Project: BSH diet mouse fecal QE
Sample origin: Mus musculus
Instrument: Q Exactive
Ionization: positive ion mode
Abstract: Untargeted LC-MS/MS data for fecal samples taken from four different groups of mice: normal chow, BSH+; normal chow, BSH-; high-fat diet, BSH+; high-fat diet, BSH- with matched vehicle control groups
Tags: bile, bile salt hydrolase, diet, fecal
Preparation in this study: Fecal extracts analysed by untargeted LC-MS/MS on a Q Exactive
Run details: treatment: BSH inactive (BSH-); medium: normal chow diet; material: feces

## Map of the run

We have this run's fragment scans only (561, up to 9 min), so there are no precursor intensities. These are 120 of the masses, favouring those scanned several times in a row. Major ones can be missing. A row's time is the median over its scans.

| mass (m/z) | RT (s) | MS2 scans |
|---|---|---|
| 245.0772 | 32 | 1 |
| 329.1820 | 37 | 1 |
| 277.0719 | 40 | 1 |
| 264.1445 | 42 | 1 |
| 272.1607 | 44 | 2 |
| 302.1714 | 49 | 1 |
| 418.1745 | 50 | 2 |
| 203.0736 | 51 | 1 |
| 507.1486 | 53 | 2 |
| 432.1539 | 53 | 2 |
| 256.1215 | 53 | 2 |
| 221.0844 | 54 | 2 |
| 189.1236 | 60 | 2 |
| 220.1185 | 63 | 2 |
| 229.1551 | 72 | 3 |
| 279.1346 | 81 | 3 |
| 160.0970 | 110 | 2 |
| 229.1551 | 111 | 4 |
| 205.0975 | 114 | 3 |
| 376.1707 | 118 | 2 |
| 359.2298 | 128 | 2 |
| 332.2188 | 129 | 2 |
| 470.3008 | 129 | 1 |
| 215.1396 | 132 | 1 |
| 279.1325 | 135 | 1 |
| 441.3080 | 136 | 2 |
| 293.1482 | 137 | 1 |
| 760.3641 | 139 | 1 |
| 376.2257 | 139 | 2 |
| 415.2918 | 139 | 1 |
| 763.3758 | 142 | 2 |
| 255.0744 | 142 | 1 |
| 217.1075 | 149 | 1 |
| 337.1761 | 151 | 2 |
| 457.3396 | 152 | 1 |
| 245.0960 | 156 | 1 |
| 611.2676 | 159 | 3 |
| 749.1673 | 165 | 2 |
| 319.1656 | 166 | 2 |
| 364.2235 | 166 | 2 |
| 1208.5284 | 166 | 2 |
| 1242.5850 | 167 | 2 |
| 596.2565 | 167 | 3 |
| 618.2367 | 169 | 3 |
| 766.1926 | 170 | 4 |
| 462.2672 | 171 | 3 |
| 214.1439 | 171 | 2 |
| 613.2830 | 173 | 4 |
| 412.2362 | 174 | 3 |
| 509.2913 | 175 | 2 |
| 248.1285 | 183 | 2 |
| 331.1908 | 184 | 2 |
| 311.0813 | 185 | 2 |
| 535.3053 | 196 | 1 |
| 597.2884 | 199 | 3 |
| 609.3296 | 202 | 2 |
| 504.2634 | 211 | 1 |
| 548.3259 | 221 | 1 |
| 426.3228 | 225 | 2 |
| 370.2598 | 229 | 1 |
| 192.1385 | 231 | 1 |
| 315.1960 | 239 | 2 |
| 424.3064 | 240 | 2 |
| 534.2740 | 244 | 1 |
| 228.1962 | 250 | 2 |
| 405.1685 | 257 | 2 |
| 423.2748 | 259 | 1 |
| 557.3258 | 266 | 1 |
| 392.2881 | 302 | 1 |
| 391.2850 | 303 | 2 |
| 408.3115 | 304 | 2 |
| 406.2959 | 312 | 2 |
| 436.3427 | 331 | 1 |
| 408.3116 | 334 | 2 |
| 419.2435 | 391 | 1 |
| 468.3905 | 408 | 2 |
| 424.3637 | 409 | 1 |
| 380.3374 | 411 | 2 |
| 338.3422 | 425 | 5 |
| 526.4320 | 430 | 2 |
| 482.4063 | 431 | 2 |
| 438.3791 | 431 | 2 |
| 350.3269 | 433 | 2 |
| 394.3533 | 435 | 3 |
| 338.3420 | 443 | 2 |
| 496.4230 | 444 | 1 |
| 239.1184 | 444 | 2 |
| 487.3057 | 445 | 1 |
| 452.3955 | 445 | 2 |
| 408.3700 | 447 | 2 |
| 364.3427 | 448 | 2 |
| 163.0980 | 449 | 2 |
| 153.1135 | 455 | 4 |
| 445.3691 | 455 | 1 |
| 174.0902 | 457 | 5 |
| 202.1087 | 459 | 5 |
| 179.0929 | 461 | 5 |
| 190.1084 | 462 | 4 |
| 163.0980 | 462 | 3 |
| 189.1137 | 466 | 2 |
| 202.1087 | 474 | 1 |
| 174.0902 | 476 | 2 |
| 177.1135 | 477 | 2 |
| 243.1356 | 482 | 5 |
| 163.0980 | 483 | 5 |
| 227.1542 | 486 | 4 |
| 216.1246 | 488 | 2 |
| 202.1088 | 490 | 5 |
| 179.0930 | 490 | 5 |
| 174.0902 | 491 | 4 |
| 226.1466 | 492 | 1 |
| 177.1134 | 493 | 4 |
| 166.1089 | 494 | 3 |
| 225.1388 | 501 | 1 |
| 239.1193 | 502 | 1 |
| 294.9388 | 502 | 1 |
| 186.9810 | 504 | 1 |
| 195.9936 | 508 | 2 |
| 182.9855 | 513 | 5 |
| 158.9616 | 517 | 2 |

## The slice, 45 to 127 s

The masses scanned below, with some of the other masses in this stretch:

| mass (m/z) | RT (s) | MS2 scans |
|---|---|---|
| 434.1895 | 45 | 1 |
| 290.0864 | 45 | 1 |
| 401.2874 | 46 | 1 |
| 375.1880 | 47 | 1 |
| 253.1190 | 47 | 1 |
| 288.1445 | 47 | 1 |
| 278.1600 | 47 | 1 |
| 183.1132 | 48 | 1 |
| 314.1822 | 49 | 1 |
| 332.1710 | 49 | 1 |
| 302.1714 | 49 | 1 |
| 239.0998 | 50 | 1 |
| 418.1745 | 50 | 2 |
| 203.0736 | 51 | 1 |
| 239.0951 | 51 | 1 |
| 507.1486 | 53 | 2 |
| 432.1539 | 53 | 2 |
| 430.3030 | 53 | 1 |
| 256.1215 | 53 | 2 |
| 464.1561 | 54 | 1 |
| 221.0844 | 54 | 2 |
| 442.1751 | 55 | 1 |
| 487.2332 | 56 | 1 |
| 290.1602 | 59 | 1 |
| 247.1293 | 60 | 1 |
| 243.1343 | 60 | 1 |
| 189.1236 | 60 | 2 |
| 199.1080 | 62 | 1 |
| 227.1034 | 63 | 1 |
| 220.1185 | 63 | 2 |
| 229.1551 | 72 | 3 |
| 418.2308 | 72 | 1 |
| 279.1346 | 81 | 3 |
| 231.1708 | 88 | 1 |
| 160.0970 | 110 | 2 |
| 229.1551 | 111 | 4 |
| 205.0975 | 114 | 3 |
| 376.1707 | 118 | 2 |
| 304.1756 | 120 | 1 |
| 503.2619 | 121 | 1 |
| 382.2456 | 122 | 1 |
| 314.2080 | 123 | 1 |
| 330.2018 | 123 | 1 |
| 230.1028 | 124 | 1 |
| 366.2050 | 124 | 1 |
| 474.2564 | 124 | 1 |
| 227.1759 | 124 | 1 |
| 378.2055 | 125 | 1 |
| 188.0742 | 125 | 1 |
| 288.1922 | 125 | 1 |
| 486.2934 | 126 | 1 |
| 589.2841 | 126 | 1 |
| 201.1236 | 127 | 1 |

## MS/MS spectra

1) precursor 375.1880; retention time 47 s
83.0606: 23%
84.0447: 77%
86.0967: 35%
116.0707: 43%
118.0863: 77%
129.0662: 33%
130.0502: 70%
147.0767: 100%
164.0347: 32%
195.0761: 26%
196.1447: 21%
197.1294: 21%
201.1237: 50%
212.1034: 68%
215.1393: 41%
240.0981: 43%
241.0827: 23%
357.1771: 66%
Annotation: Likely formula C15H26N4O7 ([M+H]+, ion C15H27N4O7+). Estimated probability 0.99.
Peak formulas, by exact mass: 357.1771 C15H25N4O6+ (loss of H2O); 241.0827 C10H13N2O5+; 240.0981 C10H14N3O4+; 215.1393 C10H19N2O3+; 212.1034 C9H14N3O3+; 201.1237 C9H17N2O3+; 197.1294 C10H17N2O2+; 196.1447 C10H18N3O+; 195.0761 C9H11N2O3+; 164.0347 C8H6NO3+; 147.0767 C5H11N2O3+; 130.0502 C5H8NO3+; 129.0662 C5H9N2O2+; 118.0863 C5H12NO2+; 116.0707 C5H10NO2+; 86.0967 C5H12N+; 84.0447 C4H6NO+; 83.0606 C4H7N2+

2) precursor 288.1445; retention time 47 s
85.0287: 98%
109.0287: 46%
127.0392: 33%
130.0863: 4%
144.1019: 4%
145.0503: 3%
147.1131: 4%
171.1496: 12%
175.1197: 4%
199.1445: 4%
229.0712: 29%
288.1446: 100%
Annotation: The ion is C13H22NO6+. Estimated probability 1.00. Class: Fatty Acyls.
Peak formulas, by exact mass: 288.1446 precursor; 229.0712 C10H13O6+ (loss of C3H9N); 127.0392 C6H7O3+; 109.0287 C6H5O2+; 85.0287 C4H5O2+

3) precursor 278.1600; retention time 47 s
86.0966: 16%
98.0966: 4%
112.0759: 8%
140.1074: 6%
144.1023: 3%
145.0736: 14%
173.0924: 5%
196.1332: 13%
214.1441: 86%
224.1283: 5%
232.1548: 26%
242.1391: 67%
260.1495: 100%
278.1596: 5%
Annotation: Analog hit: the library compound | CC(C)CC(NC(C=O)C(O)C(O)C(O)CO)C(=O)O | [M+H]+ | delta -15.9949 | -O. So [M+H]+ of C12H23NO6. Suggests one oxygen fewer (a deoxy form). The link is tentative.
Peak formulas, by exact mass: 278.1596 precursor; 260.1495 C12H22NO5+ (loss of H2O); 242.1391 C12H20NO4+ (loss of 2 H2O); 232.1548 C11H22NO4+ (loss of CH2O2); 224.1283 C12H18NO3+ (loss of 3 H2O); 214.1441 C11H20NO3+ (loss of CH2O2 + H2O); 196.1332 C11H18NO2+; 140.1074 C8H14NO+; 86.0966 C5H12N+

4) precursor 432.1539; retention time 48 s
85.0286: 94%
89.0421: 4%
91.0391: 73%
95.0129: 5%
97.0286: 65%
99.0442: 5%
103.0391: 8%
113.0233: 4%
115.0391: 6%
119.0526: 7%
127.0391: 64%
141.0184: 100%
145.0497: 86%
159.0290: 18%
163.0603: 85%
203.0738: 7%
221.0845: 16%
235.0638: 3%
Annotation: Likely formula C15H26O11S ([M+NH4]+, ion C15H30NO11S+). Estimated probability 0.97. Class: Organooxygen compounds.
Peak formulas, by exact mass: 221.0845 C9H17O4S+; 203.0738 C9H15O3S+; 163.0603 C6H11O5+; 159.0290 C6H7O5+; 145.0497 C6H9O4+; 141.0184 C6H5O4+; 127.0391 C6H7O3+; 119.0526 C5H11OS+; 115.0391 C5H7O3+; 103.0391 C4H7O3+; 99.0442 C5H7O2+; 97.0286 C5H5O2+; 95.0129 C5H3O2+; 91.0391 C3H7O3+; 85.0286 C4H5O2+

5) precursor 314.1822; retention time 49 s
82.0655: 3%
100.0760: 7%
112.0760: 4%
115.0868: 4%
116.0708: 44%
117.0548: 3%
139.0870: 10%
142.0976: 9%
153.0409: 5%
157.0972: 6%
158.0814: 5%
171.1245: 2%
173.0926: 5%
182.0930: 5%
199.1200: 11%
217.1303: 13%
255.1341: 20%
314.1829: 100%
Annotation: Likely formula C13H23N5O4 ([M+H]+, ion C13H24N5O4+). Estimated probability 0.98. Class: Carboxylic acids and derivatives.
Peak formulas, by exact mass: 314.1829 precursor; 255.1341 C12H19N2O4+ (loss of CH5N3); 217.1303 C8H17N4O3+ (loss of C5H7NO); 199.1200 C8H15N4O2+; 182.0930 C8H12N3O2+; 173.0926 C7H13N2O3+; 171.1245 C7H15N4O+; 158.0814 C7H12NO3+; 157.0972 C7H13N2O2+; 153.0409 C5H5N4O2+; 142.0976 C6H12N3O+; 139.0870 C7H11N2O+; 117.0548 C5H9O3+; 116.0708 C5H10NO2+; 115.0868 C5H11N2O+; 112.0760 C6H10NO+; 100.0760 C5H10NO+; 82.0655 C5H8N+
Candidates for C13H23N5O4 [M+H]+, with the chance of each: NC(N)=NCCCCC(=O)NCC(=O)N1CCCC1C(=O)O (in silico) 0.20; other 0.80

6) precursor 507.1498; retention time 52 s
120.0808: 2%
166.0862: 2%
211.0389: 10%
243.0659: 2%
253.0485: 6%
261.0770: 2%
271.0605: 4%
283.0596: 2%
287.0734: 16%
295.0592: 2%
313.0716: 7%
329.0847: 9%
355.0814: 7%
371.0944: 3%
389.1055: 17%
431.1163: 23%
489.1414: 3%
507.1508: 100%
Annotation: Level 4: C18H19FN10O7 | [M+H]+.
Peak formulas, by exact mass: 507.1508 precursor; 489.1414 C18H18FN10O6+ (loss of H2O); 431.1163 C15H15N10O6+ (loss of C3H5FO); 389.1055 C13H13N10O5+; 371.0944 C10H13N9O7+•; 253.0485 C8H6FN6O3+; 166.0862 C9H12NO2+; 120.0808 C8H10N+

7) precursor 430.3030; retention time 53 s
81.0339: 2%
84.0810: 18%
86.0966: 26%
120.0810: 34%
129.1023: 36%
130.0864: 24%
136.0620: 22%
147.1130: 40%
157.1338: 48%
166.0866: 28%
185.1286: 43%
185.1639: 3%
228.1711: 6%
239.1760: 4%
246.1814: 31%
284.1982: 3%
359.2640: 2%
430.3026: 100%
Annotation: Likely formula C20H39N5O5 ([M+H]+, ion C20H40N5O5+). Estimated probability 0.99. Class: Polypeptides.
Peak formulas, by exact mass: 430.3026 precursor; 246.1814 C11H24N3O3+; 239.1760 C13H23N2O2+; 228.1711 C11H22N3O2+; 185.1286 C9H17N2O2+; 166.0866 C9H12NO2+; 157.1338 C8H17N2O+; 147.1130 C6H15N2O2+; 136.0620 C5H6N5+; 130.0864 C6H12NO2+; 129.1023 C6H13N2O+; 120.0810 C8H10N+; 86.0966 C5H12N+; 84.0810 C5H10N+; 81.0339 C5H5O+
Candidates for C20H39N5O5 [M+H]+, with the chance of each: CC(C)CC(NC(=O)C(C)N)C(=O)NC(C(=O)NC(CCCCN)C(=O)O)C(C)C (in silico) 0.08; CCC(C)C(NC(=O)C(C)N)C(=O)NC(C(=O)NC(CCCCN)C(=O)O)C(C)C (in silico) 0.05; other 0.87

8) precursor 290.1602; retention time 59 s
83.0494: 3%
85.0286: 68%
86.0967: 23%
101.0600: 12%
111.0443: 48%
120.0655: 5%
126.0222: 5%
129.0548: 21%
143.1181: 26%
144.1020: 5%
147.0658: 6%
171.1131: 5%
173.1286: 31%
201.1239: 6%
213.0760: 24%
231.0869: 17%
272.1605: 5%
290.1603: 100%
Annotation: Fragments are those of a acylcarnitine. Mass fits CAR 6:1;O2, C13H23NO6, as [M+H]+.
Peak formulas, by exact mass: 290.1603 precursor; 231.0869 C10H15O6+ (loss of C3H9N); 213.0760 C10H13O5+; 147.0658 C6H11O4+; 144.1020 C7H14NO2+; 129.0548 C6H9O3+; 120.0655 C4H10NO3+; 111.0443 C6H7O2+; 101.0600 C5H9O2+; 86.0967 C5H12N+; 85.0286 C4H5O2+; 83.0494 C5H7O+

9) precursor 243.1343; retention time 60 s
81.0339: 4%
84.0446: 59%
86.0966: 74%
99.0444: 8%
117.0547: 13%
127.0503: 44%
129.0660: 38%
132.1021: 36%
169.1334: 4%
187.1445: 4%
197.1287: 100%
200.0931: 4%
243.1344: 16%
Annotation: Likely formula C11H18N2O4 ([M+H]+, ion C11H19N2O4+). Estimated probability 0.81. Class: Carboxylic acids and derivatives.
Peak formulas, by exact mass: 243.1344 precursor; 197.1287 C10H17N2O2+ (loss of CH2O2); 169.1334 C9H17N2O+ (loss of C2H2O3); 132.1021 C6H14NO2+; 129.0660 C5H9N2O2+; 127.0503 C5H7N2O2+; 117.0547 C5H9O3+; 99.0444 C5H7O2+; 86.0966 C5H12N+; 84.0446 C4H6NO+
Candidates for C11H18N2O4 [M+H]+, with the chance of each: 3-(5-butan-2-yl-3,6-dioxopiperazin-2-yl)propanoic acid, CCC(C)C1NC(=O)C(CCC(=O)O)NC1=O 0.07; PyroglutamylIsoleucine, CCC(C)C(NC(=O)C1CCC(=O)N1)C(=O)O 0.06; Pyroglutamylleucine, CC(C)CC(NC(=O)C1CCC(=O)N1)C(=O)O 0.05; other 0.82

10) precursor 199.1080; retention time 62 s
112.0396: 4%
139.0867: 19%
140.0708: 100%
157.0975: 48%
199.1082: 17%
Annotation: Likely formula C9H14N2O3 ([M+H]+, ion C9H15N2O3+). Estimated probability 0.85.
Peak formulas, by exact mass: 199.1082 precursor; 157.0975 C7H13N2O2+ (loss of C2H2O); 140.0708 C7H10NO2+ (loss of C2H5NO); 139.0867 C7H11N2O+ (loss of C2H4O2)

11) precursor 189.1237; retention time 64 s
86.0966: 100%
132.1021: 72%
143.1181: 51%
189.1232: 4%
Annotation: Likely formula C8H16N2O3 ([M+H]+, ion C8H17N2O3+). Estimated probability 0.98. Class: Carboxylic acids and derivatives.
Peak formulas, by exact mass: 189.1232 precursor; 143.1181 C7H15N2O+ (loss of CH2O2); 132.1021 C6H14NO2+ (loss of C2H3NO); 86.0966 C5H12N+
Candidates for C8H16N2O3 [M+H]+, with the chance of each: Gly-Ile, CCC(C)C(NC(=O)CN)C(=O)O 0.16; Gly-Leu, CC(C)CC(NC(=O)CN)C(=O)O 0.12; other 0.72

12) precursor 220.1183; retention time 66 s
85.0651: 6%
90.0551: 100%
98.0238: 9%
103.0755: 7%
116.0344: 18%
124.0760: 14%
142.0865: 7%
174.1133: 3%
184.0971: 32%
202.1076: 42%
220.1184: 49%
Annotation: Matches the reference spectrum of pantothenic acid. Formula C9H17NO5, ion [M+H]+, structure CC(C)(CO)C(O)C(=O)NCCC(=O)O. Belongs to Organooxygen compounds.
Peak formulas, by exact mass: 220.1184 precursor; 202.1076 C9H16NO4+ (loss of H2O); 184.0971 C9H14NO3+ (loss of 2 H2O); 174.1133 C8H16NO3+ (loss of CH2O2); 142.0865 C7H12NO2+ (loss of C2H6O3); 124.0760 C7H10NO+; 116.0344 C4H6NO3+ (piece *C(=O)NCCC(=O)O); 103.0755 C5H11O2+ (piece *C(O)C(C)(C)CO); 98.0238 C4H4NO2+; 90.0551 C3H8NO2+; 85.0651 C5H9O+

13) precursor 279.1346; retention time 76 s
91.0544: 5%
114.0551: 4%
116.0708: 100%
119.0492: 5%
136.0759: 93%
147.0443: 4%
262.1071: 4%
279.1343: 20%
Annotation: Level 2: tyrosyl-proline | C14H18N2O4 | [M+H]+ | NC(Cc1ccc(O)cc1)C(=O)N1CCCC1C(=O)O A positional isomer or stereoisomer could give the same spectrum. (Organic acids and derivatives / Carboxylic acids and derivatives).
Peak formulas, by exact mass: 279.1343 precursor; 262.1071 C14H16NO4+ (loss of NH3); 147.0443 C9H7O2+; 136.0759 C8H10NO+ tyrosine immonium; 119.0492 C8H7O+; 116.0708 C5H10NO2+ (piece *N1CCCC1C(=O)O); 114.0551 C5H8NO2+ (piece *N1CCCC1C(=O)O); 91.0544 C7H7+ benzyl/tropylium

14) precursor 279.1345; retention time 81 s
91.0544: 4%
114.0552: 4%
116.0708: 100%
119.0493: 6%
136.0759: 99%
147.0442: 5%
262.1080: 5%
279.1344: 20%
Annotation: [M+H]+ of tyrosyl-proline (C14H18N2O4); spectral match. NC(Cc1ccc(O)cc1)C(=O)N1CCCC1C(=O)O. (Organic acids and derivatives > Carboxylic acids and derivatives).
Peak formulas, by exact mass: 279.1344 precursor; 262.1080 C14H16NO4+ (loss of NH3); 147.0442 C9H7O2+; 136.0759 C8H10NO+ tyrosine immonium; 119.0493 C8H7O+; 116.0708 C5H10NO2+ (piece *N1CCCC1C(=O)O); 114.0552 C5H8NO2+ (piece *N1CCCC1C(=O)O); 91.0544 C7H7+ benzyl/tropylium

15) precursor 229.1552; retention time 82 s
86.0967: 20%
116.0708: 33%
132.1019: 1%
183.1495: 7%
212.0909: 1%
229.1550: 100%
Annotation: Likely formula C11H20N2O3 ([M+H]+, ion C11H21N2O3+). Estimated probability 1.00. Class: Carboxylic acids and derivatives.
Peak formulas, by exact mass: 229.1550 precursor; 183.1495 C10H19N2O+ (loss of CH2O2); 116.0708 C5H10NO2+; 86.0967 C5H12N+
Candidates for C11H20N2O3 [M+H]+, with the chance of each: H-Ile-Pro-OH, CCC(C)C(N)C(=O)N1CCCC1C(=O)O 0.18; Leucylproline, CC(C)CC(N)C(=O)N1CCCC1C(=O)O 0.14; other 0.68

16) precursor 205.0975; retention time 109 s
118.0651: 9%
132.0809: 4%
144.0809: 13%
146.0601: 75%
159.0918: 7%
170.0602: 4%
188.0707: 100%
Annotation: Level 2: Tryptophan | C11H12N2O2 | [M+H]+ | NC(Cc1c[nH]c2ccccc12)C(=O)O Could also be O=C(O)CNCc1c[nH]c2ccccc12. Class: Organoheterocyclic compounds / Indoles and derivatives.
Peak formulas, by exact mass: 188.0707 C11H10NO2+ (loss of NH3); 170.0602 C11H8NO+ (loss of H2O + NH3); 159.0918 C10H11N2+ (loss of CH2O2); 146.0601 C9H8NO+ (loss of C2H5NO); 144.0809 C10H10N+ (loss of CH3NO2); 132.0809 C9H10N+ (loss of C2H3NO2); 118.0651 C8H8N+ (loss of C3H5NO2)

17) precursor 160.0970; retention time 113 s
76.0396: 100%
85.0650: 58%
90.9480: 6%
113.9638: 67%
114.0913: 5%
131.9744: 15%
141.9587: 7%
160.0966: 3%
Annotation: Likely formula C7H13NO3 ([M+H]+, ion C7H14NO3+). Estimated probability 1.00. Class: Carboxylic acids and derivatives.
Peak formulas, by exact mass: 160.0966 precursor; 114.0913 C6H12NO+ (loss of CH2O2); 85.0650 C5H9O+ (loss of C2H5NO2); 76.0396 C2H6NO2+ (loss of C5H8O)
Candidates for C7H13NO3 [M+H]+, with the chance of each: Gly-C5:0, CCCCC(=O)NCC(=O)O 0.07; Isovalerylglycine, CC(C)CC(=O)NCC(=O)O 0.07; other 0.86

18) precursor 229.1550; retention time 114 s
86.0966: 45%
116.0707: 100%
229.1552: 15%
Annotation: Likely formula C11H20N2O3 ([M+H]+, ion C11H21N2O3+). Estimated probability 0.99. Class: Carboxylic acids and derivatives.
Peak formulas, by exact mass: 229.1552 precursor; 116.0707 C5H10NO2+; 86.0966 C5H12N+
Candidates for C11H20N2O3 [M+H]+, with the chance of each: H-Ile-Pro-OH, CCC(C)C(N)C(=O)N1CCCC1C(=O)O 0.29; Leucylproline, CC(C)CC(N)C(=O)N1CCCC1C(=O)O 0.17; other 0.54

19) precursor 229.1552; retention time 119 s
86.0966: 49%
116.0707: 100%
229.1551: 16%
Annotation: Likely formula C11H20N2O3 ([M+H]+, ion C11H21N2O3+). Estimated probability 0.99. Class: Carboxylic acids and derivatives.
Peak formulas, by exact mass: 229.1551 precursor; 116.0707 C5H10NO2+; 86.0966 C5H12N+
Candidates for C11H20N2O3 [M+H]+, with the chance of each: H-Ile-Pro-OH, CCC(C)C(N)C(=O)N1CCCC1C(=O)O 0.29; Leucylproline, CC(C)CC(N)C(=O)N1CCCC1C(=O)O 0.17; other 0.54

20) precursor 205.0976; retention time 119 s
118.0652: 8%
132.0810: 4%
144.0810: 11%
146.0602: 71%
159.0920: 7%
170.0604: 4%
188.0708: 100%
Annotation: Neutral formula C11H12N2O2 ([M+H]+); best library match Tryptophan, SMILES NC(Cc1c[nH]c2ccccc12)C(=O)O. The isomer O=C(O)CNCc1c[nH]c2ccccc12 fits about as well. Belongs to Indoles and derivatives.
Peak formulas, by exact mass: 188.0708 C11H10NO2+ (loss of NH3); 170.0604 C11H8NO+ (loss of H2O + NH3); 159.0920 C10H11N2+ (loss of CH2O2); 146.0602 C9H8NO+ (loss of C2H5NO); 144.0810 C10H10N+ (loss of CH3NO2); 132.0810 C9H10N+ (loss of C2H3NO2); 118.0652 C8H8N+ (loss of C3H5NO2)

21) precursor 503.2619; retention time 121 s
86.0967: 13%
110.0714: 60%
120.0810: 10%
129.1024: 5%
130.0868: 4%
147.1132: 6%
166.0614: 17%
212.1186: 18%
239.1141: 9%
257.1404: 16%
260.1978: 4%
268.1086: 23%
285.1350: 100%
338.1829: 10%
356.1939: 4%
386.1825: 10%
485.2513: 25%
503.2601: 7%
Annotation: Likely formula C24H34N6O6 ([M+H]+, ion C24H35N6O6+). Estimated probability 0.99. Class: Polypeptides.
Peak formulas, by exact mass: 503.2601 precursor; 485.2513 C24H33N6O5+ (loss of H2O); 386.1825 C19H24N5O4+; 356.1939 C15H26N5O5+; 338.1829 C15H24N5O4+; 285.1350 C15H17N4O2+; 268.1086 C15H14N3O2+; 260.1978 C12H26N3O3+; 257.1404 C14H17N4O+; 239.1141 C10H15N4O3+; 212.1186 C13H14N3+; 166.0614 C7H8N3O2+; 147.1132 C6H15N2O2+; 130.0868 C6H12NO2+; 129.1024 C6H13N2O+; 120.0810 C8H10N+; 110.0714 C5H8N3+; 86.0967 C5H12N+
Candidates for C24H34N6O6 [M+H]+, with the chance of each: CC(C)C(NC(=O)C(NC(=O)C(Cc1cnc[nH]1)NC(=O)C(N)Cc1ccccc1)C(C)O)C(=O)O (in silico) 0.23; other 0.77

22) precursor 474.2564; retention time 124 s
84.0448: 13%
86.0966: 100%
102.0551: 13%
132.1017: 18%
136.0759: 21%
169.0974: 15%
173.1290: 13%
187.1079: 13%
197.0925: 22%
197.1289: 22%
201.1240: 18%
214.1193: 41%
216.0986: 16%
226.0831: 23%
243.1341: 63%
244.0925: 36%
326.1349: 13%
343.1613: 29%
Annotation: Likely formula C20H35N5O8 ([M+H]+, ion C20H36N5O8+). Estimated probability 0.91.
Peak formulas, by exact mass: 343.1613 C14H23N4O6+; 326.1349 C14H20N3O6+; 244.0925 C9H14N3O5+; 243.1341 C11H19N2O4+; 226.0831 C9H12N3O4+; 216.0986 C8H14N3O4+; 214.1193 C9H16N3O3+; 201.1240 C9H17N2O3+; 197.1289 C10H17N2O2+; 197.0925 C9H13N2O3+; 187.1079 C8H15N2O3+; 173.1290 C8H17N2O2+; 169.0974 C8H13N2O2+; 136.0759 C8H10NO+; 132.1017 C6H14NO2+; 102.0551 C4H8NO2+; 86.0966 C5H12N+; 84.0448 C4H6NO+
Candidates for C20H35N5O8 [M+H]+, with the chance of each: CC(C)CC(NC(=O)C(CCC(=O)O)NC(=O)C(CC(N)=O)NC(=O)C(N)C(C)C)C(=O)O (in silico) 0.10; CCC(C)C(NC(=O)C(CCC(=O)O)NC(=O)C(CC(N)=O)NC(=O)C(N)C(C)C)C(=O)O (in silico) 0.05; other 0.85

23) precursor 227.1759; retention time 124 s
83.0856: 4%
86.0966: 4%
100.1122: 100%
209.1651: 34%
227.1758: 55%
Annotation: The ion is C12H23N2O2+. Estimated probability 1.00.
Peak formulas, by exact mass: 227.1758 precursor; 209.1651 C12H21N2O+ (loss of H2O); 100.1122 C6H14N+

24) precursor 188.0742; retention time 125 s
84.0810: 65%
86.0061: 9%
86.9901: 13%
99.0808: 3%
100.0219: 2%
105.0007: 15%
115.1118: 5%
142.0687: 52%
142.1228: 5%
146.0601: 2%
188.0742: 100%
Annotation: The ion is C8H14NO2S+. Estimated probability 0.98. Class: Carboxylic acids and derivatives.
Peak formulas, by exact mass: 188.0742 precursor; 142.0687 C7H12NS+ (loss of CH2O2); 105.0007 C3H5O2S+ (loss of C5H9N); 99.0808 C6H11O+ (loss of C2H3NOS); 86.9901 C3H3OS+; 86.0061 C3H4NS+; 84.0810 C5H10N+

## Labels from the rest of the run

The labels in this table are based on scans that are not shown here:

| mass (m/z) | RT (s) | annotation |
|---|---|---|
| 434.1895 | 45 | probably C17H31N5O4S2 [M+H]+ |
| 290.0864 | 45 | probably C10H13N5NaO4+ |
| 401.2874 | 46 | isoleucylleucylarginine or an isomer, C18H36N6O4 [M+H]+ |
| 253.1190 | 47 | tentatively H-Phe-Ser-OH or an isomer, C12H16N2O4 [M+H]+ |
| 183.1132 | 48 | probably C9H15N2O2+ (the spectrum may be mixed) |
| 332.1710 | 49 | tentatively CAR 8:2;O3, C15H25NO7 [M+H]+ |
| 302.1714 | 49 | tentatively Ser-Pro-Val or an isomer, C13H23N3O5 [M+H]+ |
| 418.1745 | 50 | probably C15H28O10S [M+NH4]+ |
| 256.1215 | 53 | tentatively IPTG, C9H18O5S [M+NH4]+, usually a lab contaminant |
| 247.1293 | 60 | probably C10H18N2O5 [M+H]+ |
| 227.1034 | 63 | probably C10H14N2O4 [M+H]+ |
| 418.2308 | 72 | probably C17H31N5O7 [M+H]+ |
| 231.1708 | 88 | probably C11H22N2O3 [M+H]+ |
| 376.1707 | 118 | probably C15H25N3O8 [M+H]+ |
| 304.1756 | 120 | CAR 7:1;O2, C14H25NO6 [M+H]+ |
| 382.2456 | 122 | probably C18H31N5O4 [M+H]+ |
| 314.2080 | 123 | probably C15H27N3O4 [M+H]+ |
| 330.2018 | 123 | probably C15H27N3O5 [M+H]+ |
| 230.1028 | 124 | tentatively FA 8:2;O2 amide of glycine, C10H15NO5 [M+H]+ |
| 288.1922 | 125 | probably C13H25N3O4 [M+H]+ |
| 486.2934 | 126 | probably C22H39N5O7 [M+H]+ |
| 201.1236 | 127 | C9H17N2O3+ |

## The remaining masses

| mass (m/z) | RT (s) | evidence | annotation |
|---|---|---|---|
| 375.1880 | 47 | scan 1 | probably C15H26N4O7 [M+H]+ |
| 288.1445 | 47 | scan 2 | C13H22NO6+ |
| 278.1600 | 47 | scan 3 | probably C12H23NO6 [M+H]+ |
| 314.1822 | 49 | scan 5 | probably C13H23N5O4 [M+H]+ |
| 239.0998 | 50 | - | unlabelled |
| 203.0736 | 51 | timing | probably [M+H-2H2O]+ of the molecule that gives 256.1215 (tentatively IPTG), usually a lab contaminant |
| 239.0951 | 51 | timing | probably [M+H]+ of the molecule that gives 256.1215 (tentatively IPTG), usually a lab contaminant |
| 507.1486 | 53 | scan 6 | probably C18H19FN10O7 [M+H]+ |
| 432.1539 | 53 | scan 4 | probably C15H26O11S [M+NH4]+ |
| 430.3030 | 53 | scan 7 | probably C20H39N5O5 [M+H]+ |
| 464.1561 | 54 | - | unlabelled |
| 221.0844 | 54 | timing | probably [M+H-H2O]+ of the molecule that gives 256.1215 (tentatively IPTG), usually a lab contaminant |
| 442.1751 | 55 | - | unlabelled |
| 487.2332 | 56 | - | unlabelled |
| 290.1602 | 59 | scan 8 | CAR 6:1;O2, C13H23NO6 [M+H]+ |
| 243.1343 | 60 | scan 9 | probably C11H18N2O4 [M+H]+ |
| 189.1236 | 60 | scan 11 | probably C8H16N2O3 [M+H]+ |
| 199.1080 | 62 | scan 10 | probably C9H14N2O3 [M+H]+ |
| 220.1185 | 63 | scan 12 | putatively pantothenic acid, C9H17NO5 [M+H]+ |
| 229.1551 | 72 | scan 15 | probably C11H20N2O3 [M+H]+ |
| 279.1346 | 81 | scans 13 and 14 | putatively tyrosyl-proline, C14H18N2O4 [M+H]+ |
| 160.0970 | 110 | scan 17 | probably C7H13NO3 [M+H]+ |
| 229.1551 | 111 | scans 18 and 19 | probably C11H20N2O3 [M+H]+ |
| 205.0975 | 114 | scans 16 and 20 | putatively Tryptophan or an isomer, C11H12N2O2 [M+H]+ |
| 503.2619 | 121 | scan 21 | probably C24H34N6O6 [M+H]+ |
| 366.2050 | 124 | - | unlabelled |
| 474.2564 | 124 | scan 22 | probably C20H35N5O8 [M+H]+ |
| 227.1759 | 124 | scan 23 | C12H23N2O2+ |
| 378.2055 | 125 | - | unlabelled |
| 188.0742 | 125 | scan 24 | C8H14NO2S+ |
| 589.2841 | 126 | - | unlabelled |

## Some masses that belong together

- At 53 s, 4 masses probably come from one molecule, tentatively IPTG (C9H18O5S), usually a lab contaminant: 256.1215 [M+NH4]+, 239.0951 [M+H]+, 221.0844 [M+H-H2O]+ and 203.0736 [M+H-2H2O]+.